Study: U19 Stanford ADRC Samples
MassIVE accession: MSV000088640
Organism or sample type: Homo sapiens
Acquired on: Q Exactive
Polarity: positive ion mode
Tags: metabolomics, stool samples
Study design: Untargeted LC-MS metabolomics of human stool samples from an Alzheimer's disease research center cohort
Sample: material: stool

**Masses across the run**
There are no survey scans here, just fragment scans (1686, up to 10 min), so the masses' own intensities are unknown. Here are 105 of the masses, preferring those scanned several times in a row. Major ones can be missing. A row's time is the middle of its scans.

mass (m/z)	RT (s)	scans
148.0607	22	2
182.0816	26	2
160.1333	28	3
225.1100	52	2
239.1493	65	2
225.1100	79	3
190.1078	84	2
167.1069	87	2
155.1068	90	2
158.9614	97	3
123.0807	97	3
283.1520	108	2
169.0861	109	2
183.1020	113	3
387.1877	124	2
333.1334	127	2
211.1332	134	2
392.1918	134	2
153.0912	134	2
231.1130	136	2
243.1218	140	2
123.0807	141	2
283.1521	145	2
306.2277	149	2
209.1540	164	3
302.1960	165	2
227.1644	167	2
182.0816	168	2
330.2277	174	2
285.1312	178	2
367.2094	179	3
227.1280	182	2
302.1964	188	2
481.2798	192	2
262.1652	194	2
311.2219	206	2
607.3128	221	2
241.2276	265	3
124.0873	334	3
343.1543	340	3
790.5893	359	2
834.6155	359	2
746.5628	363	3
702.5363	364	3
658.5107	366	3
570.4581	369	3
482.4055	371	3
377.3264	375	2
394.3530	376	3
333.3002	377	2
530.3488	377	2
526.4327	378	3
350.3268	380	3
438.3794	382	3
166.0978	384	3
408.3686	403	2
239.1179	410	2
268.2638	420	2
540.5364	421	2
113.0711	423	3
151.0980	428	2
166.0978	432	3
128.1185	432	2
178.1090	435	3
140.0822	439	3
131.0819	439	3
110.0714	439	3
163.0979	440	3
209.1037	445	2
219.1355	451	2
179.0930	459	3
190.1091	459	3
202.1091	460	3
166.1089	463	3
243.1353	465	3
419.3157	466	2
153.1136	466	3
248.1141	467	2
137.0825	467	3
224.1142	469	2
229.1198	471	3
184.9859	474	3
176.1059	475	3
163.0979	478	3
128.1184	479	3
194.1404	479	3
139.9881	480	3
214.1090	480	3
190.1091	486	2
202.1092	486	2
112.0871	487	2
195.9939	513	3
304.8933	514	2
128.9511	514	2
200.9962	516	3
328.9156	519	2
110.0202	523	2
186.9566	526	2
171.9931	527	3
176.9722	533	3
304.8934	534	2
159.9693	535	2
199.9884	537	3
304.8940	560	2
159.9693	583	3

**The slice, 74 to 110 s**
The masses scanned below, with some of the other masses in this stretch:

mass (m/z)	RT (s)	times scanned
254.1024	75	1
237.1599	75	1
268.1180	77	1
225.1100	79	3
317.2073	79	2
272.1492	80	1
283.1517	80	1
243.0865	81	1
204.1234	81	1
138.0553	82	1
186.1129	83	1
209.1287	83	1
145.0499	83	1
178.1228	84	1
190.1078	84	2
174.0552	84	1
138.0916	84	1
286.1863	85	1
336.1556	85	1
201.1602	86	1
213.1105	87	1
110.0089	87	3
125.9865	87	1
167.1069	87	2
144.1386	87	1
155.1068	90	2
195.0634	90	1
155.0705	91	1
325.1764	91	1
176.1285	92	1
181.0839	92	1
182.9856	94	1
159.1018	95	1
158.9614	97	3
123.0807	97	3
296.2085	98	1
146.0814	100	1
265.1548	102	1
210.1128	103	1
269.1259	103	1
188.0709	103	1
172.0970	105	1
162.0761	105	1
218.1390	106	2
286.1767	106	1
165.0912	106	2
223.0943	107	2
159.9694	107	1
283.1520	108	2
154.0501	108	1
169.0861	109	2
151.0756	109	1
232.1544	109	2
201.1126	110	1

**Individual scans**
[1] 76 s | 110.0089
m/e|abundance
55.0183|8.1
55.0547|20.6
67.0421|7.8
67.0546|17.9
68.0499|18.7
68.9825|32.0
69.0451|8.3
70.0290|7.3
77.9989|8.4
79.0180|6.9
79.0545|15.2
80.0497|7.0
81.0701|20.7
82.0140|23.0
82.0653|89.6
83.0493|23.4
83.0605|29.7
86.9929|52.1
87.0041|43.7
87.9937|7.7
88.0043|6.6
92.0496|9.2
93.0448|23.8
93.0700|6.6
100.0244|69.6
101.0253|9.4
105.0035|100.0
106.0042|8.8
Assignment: Likely magnesium adduct ion: MgC3H4NO2+. Estimated probability 0.79.

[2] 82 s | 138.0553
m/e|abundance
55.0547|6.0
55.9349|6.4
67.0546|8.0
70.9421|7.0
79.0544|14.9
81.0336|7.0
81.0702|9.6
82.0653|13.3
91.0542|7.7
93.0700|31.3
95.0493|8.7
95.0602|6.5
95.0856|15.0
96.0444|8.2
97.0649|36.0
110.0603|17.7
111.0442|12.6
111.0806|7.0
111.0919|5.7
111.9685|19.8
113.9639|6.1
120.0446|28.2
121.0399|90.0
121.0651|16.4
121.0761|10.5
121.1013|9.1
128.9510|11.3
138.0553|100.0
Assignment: Neutral losses: H2O to 120.0446, HCN to 111.0442, CO to 110.0603. Best ion formula, uncertain: C7H8NO2+.

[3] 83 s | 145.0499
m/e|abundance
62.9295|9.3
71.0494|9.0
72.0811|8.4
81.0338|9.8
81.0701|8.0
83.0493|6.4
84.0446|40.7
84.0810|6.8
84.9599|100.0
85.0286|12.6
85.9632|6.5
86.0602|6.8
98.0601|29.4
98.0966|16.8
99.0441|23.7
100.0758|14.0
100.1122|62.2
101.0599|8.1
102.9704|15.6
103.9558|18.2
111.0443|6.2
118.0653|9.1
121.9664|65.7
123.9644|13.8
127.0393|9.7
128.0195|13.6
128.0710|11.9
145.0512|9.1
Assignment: Neutral losses: CH2O2 to 99.0441, C2H4O2 to 85.0286. Composition C6H9O4+; not identified further. Much of the strong signal is not assigned to this ion.

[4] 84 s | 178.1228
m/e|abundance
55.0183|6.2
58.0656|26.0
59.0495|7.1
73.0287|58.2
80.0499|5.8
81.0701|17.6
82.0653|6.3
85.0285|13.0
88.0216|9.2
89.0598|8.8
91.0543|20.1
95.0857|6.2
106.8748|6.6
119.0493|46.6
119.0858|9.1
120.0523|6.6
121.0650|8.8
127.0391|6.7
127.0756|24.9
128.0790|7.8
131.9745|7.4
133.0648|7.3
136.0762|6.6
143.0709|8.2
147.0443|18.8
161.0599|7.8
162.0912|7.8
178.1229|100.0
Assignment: Neutral losses: C3H6 to 136.0762, C2H7N to 133.0648, C3H9N to 119.0493. C11H16NO+; most likely C11H15NO as [M+H]+. No structure assigned.

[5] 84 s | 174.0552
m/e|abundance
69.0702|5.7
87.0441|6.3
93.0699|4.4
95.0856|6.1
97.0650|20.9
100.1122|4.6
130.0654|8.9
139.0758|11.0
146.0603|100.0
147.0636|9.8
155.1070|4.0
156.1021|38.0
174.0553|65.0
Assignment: C10H8NO2+; most likely C10H7NO2 as [M+H]+. No structure assigned. Estimated probability 0.92.
Structure candidates for C10H7NO2 [M+H]+, most likely first: 2-quinolinecarboxylic acid, O=C(O)c1ccc2ccccc2n1 (0.41) | something else (0.59)

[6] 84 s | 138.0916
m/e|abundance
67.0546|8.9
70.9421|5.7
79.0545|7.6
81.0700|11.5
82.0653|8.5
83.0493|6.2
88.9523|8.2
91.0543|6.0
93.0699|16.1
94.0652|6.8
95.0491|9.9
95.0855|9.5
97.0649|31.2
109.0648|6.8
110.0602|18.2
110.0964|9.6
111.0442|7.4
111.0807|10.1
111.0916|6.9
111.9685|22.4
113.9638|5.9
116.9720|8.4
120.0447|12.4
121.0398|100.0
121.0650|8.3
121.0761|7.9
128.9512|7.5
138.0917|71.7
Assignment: Neutral losses: HCN to 111.0807, C2H4 to 110.0602, CH3NO to 93.0699. Best ion formula, uncertain: C8H12NO+.

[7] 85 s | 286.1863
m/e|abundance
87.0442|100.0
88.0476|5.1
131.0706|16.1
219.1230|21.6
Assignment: C11H28NO7+; most likely C11H24O7 as [M+NH4]+. No structure assigned. Estimated probability 0.71.
Structure candidates for C11H24O7 [M+NH4]+, most likely first: COC(O)COCCOCCOCCOCCO (0.15) | something else (0.85)

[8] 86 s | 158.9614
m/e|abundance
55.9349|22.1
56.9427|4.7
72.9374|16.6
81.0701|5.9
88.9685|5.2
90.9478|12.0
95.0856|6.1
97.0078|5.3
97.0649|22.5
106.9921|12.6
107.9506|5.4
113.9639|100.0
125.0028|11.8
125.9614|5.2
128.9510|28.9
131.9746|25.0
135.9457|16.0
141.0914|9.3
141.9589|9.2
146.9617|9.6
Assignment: Likely salt cluster ion. Estimated probability 0.80.

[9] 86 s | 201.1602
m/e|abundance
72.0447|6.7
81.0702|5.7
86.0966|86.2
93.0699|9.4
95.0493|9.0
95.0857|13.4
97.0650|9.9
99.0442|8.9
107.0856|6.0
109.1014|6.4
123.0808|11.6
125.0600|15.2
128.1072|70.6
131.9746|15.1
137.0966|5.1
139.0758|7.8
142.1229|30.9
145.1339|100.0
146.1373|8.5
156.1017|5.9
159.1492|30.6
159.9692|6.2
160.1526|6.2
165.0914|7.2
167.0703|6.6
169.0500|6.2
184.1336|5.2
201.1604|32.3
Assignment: C10H21N2O2+; most likely C10H20N2O2 as [M+H]+. No structure assigned. Estimated probability 0.95. Likely class: Carboxylic acids and derivatives.
Structure candidates for C10H20N2O2 [M+H]+, most likely first: CCC(=O)NCCCCCNC(C)=O (in silico) (0.13) | something else (0.87)

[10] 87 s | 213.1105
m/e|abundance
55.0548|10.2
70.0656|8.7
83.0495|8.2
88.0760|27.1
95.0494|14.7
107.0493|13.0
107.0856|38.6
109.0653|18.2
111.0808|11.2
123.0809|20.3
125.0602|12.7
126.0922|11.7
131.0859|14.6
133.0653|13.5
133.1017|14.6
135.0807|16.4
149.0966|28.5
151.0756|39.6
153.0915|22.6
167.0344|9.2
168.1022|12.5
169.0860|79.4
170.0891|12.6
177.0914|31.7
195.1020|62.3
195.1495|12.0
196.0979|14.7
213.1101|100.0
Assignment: By mass alone: 135.0807 C9H11O+, 107.0856 C8H11+, 107.0493 C7H7O+, 95.0494 C6H7O+, 88.0760 C4H10NO+.

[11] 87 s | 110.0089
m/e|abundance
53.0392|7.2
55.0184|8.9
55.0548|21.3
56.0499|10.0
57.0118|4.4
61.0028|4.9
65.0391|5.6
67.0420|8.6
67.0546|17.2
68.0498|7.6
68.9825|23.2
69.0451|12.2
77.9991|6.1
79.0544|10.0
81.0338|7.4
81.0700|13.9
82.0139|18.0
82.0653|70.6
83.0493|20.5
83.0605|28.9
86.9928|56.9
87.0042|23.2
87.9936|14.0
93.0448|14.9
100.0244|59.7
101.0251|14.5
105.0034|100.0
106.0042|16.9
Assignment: Likely magnesium adduct ion: MgC3H4NO2+. Estimated probability 0.79.

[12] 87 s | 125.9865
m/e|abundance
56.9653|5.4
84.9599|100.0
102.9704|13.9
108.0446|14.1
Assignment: Likely calcium adduct ion: CaC3H4NO2+. Estimated probability 0.65.

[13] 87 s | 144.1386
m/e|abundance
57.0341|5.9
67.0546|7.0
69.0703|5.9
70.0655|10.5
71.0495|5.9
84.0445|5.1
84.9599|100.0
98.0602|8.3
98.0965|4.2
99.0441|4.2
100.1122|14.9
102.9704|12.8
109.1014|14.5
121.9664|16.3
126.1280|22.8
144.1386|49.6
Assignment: Neutral losses: H2O to 126.1280, H2O + NH3 to 109.1014. C8H18NO+; most likely C8H17NO as [M+H]+. No structure assigned.

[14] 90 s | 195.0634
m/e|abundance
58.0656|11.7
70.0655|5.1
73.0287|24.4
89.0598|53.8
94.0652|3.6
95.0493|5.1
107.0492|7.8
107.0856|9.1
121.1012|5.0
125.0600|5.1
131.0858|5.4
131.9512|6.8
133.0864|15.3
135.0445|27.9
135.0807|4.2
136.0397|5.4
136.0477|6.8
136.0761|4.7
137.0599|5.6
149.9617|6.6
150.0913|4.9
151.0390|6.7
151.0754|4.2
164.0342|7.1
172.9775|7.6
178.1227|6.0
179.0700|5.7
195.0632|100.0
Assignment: Best ion formula, uncertain: C8H12NaO4+. Another ion of the same compound would help confirm this. Estimated probability 0.58.

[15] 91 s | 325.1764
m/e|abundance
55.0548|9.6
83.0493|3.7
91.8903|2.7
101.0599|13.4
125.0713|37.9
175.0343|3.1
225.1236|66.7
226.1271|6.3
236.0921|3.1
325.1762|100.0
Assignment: Best ion formula, uncertain: C16H25N2O5+. This scan alone may not settle the call. Estimated probability 0.78.

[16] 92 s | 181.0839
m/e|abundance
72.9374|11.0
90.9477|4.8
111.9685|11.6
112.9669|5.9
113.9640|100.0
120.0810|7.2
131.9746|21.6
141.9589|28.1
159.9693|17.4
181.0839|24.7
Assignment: Composition C8H14NaO3+; not identified further. Another ion of the same compound would help confirm this. Much of the strong signal is not assigned to this ion.

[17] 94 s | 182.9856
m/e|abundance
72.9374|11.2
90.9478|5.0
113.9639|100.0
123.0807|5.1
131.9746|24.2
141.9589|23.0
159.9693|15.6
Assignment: Likely inorganic or metal-containing ion. Estimated probability 0.80.

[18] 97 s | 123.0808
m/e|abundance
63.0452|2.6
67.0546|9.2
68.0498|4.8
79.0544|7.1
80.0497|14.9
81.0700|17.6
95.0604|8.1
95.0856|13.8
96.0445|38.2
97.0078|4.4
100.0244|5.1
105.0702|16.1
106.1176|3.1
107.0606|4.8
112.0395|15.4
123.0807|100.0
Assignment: Neutral losses: H2O to 105.0702, CO to 95.0856, C2H2O to 81.0700. Composition C8H11O+; not identified further. May be an in-source fragment.

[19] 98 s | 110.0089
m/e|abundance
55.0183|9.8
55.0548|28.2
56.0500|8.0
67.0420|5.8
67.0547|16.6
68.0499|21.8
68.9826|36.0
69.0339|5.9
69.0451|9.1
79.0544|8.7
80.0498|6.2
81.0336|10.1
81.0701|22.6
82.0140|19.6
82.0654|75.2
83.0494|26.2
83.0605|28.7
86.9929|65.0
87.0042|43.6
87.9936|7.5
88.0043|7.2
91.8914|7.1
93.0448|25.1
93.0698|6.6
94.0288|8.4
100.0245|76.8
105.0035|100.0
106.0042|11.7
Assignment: Likely magnesium adduct ion: MgC3H4NO2+. Estimated probability 0.79.

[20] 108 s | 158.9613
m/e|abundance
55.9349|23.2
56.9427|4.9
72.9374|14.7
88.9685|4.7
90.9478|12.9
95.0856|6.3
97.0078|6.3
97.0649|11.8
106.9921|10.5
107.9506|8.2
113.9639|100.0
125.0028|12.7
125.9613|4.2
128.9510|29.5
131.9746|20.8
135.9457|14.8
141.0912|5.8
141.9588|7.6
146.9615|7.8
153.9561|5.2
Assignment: Likely salt cluster ion. Estimated probability 0.80.

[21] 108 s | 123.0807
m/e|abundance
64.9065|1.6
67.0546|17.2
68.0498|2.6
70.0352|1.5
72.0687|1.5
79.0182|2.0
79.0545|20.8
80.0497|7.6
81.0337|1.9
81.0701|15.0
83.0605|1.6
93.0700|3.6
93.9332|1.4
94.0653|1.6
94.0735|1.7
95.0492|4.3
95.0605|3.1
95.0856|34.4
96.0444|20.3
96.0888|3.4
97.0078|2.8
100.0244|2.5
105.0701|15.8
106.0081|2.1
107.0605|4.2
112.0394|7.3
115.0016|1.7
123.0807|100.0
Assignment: Neutral losses: H2O to 105.0701, CO to 95.0856, C2H4 to 95.0492, C2H2O to 81.0701. C8H11O+; most likely C8H10O as [M+H]+. No structure assigned. Estimated probability 0.81.

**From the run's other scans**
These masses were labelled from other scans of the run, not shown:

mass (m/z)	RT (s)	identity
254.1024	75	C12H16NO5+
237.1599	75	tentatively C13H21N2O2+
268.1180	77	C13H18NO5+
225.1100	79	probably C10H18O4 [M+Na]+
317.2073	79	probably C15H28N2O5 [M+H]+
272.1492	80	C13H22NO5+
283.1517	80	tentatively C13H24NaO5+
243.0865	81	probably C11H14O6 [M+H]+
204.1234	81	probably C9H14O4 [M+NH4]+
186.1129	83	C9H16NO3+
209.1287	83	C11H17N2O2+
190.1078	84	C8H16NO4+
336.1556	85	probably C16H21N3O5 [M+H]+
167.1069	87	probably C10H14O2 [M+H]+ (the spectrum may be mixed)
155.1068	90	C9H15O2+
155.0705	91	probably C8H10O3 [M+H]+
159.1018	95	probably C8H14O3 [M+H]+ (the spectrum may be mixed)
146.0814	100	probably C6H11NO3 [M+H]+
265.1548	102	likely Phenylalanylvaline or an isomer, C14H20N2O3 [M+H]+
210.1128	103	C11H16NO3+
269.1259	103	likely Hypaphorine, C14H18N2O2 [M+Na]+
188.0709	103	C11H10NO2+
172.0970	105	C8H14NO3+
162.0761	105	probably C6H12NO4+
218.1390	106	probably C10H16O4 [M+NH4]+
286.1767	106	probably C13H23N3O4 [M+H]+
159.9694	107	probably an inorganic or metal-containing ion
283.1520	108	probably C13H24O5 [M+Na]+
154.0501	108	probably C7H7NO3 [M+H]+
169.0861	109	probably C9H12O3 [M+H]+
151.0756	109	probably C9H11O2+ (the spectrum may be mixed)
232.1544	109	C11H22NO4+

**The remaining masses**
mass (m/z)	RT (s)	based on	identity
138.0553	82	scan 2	tentatively C7H8NO2+
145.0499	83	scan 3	probably C6H9O4+ (the spectrum may be mixed)
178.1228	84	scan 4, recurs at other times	probably C11H15NO [M+H]+ (perhaps background, or a peak's tail)
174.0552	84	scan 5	probably C10H7NO2 [M+H]+
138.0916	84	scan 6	tentatively C8H12NO+
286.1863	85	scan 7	probably C11H24O7 [M+NH4]+
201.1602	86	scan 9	probably C10H20N2O2 [M+H]+
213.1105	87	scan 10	unassigned
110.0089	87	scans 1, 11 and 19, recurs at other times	probably a magnesium adduct ion (perhaps background, or a peak's tail)
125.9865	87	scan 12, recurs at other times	probably a calcium adduct ion (perhaps background, or a peak's tail)
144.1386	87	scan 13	probably C8H17NO [M+H]+
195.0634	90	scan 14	tentatively C8H12NaO4+
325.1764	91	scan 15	tentatively C16H25N2O5+
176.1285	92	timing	probably [M+NH4]+ of the molecule that gives 159.1018 (C8H14O3)
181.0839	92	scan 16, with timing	probably [M+Na]+ of the molecule that gives 159.1018 (C8H14O3)
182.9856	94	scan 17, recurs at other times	probably an inorganic or metal-containing ion (perhaps background, or a peak's tail)
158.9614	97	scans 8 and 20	probably a salt cluster ion
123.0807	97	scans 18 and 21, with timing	probably [M+H-2H2O]+ of the molecule that gives 159.1018 (C8H14O3)
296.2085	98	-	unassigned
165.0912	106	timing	probably [M+H-2H2O]+ of the molecule that gives 218.1390 (C10H16O4)
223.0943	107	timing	probably [M+Na]+ of the molecule that gives 218.1390 (C10H16O4)
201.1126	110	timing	probably [M+H]+ of the molecule that gives 218.1390 (C10H16O4)

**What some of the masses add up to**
- At 95 s, 4 masses probably come from one molecule, C8H14O3: 159.1018 [M+H]+, 181.0839 [M+Na]+, 176.1285 [M+NH4]+ and 123.0807 [M+H-2H2O]+.
- At 106 s, 4 masses probably come from one molecule, C10H16O4: 218.1390 [M+NH4]+, 201.1126 [M+H]+, 223.0943 [M+Na]+ and 165.0912 [M+H-2H2O]+.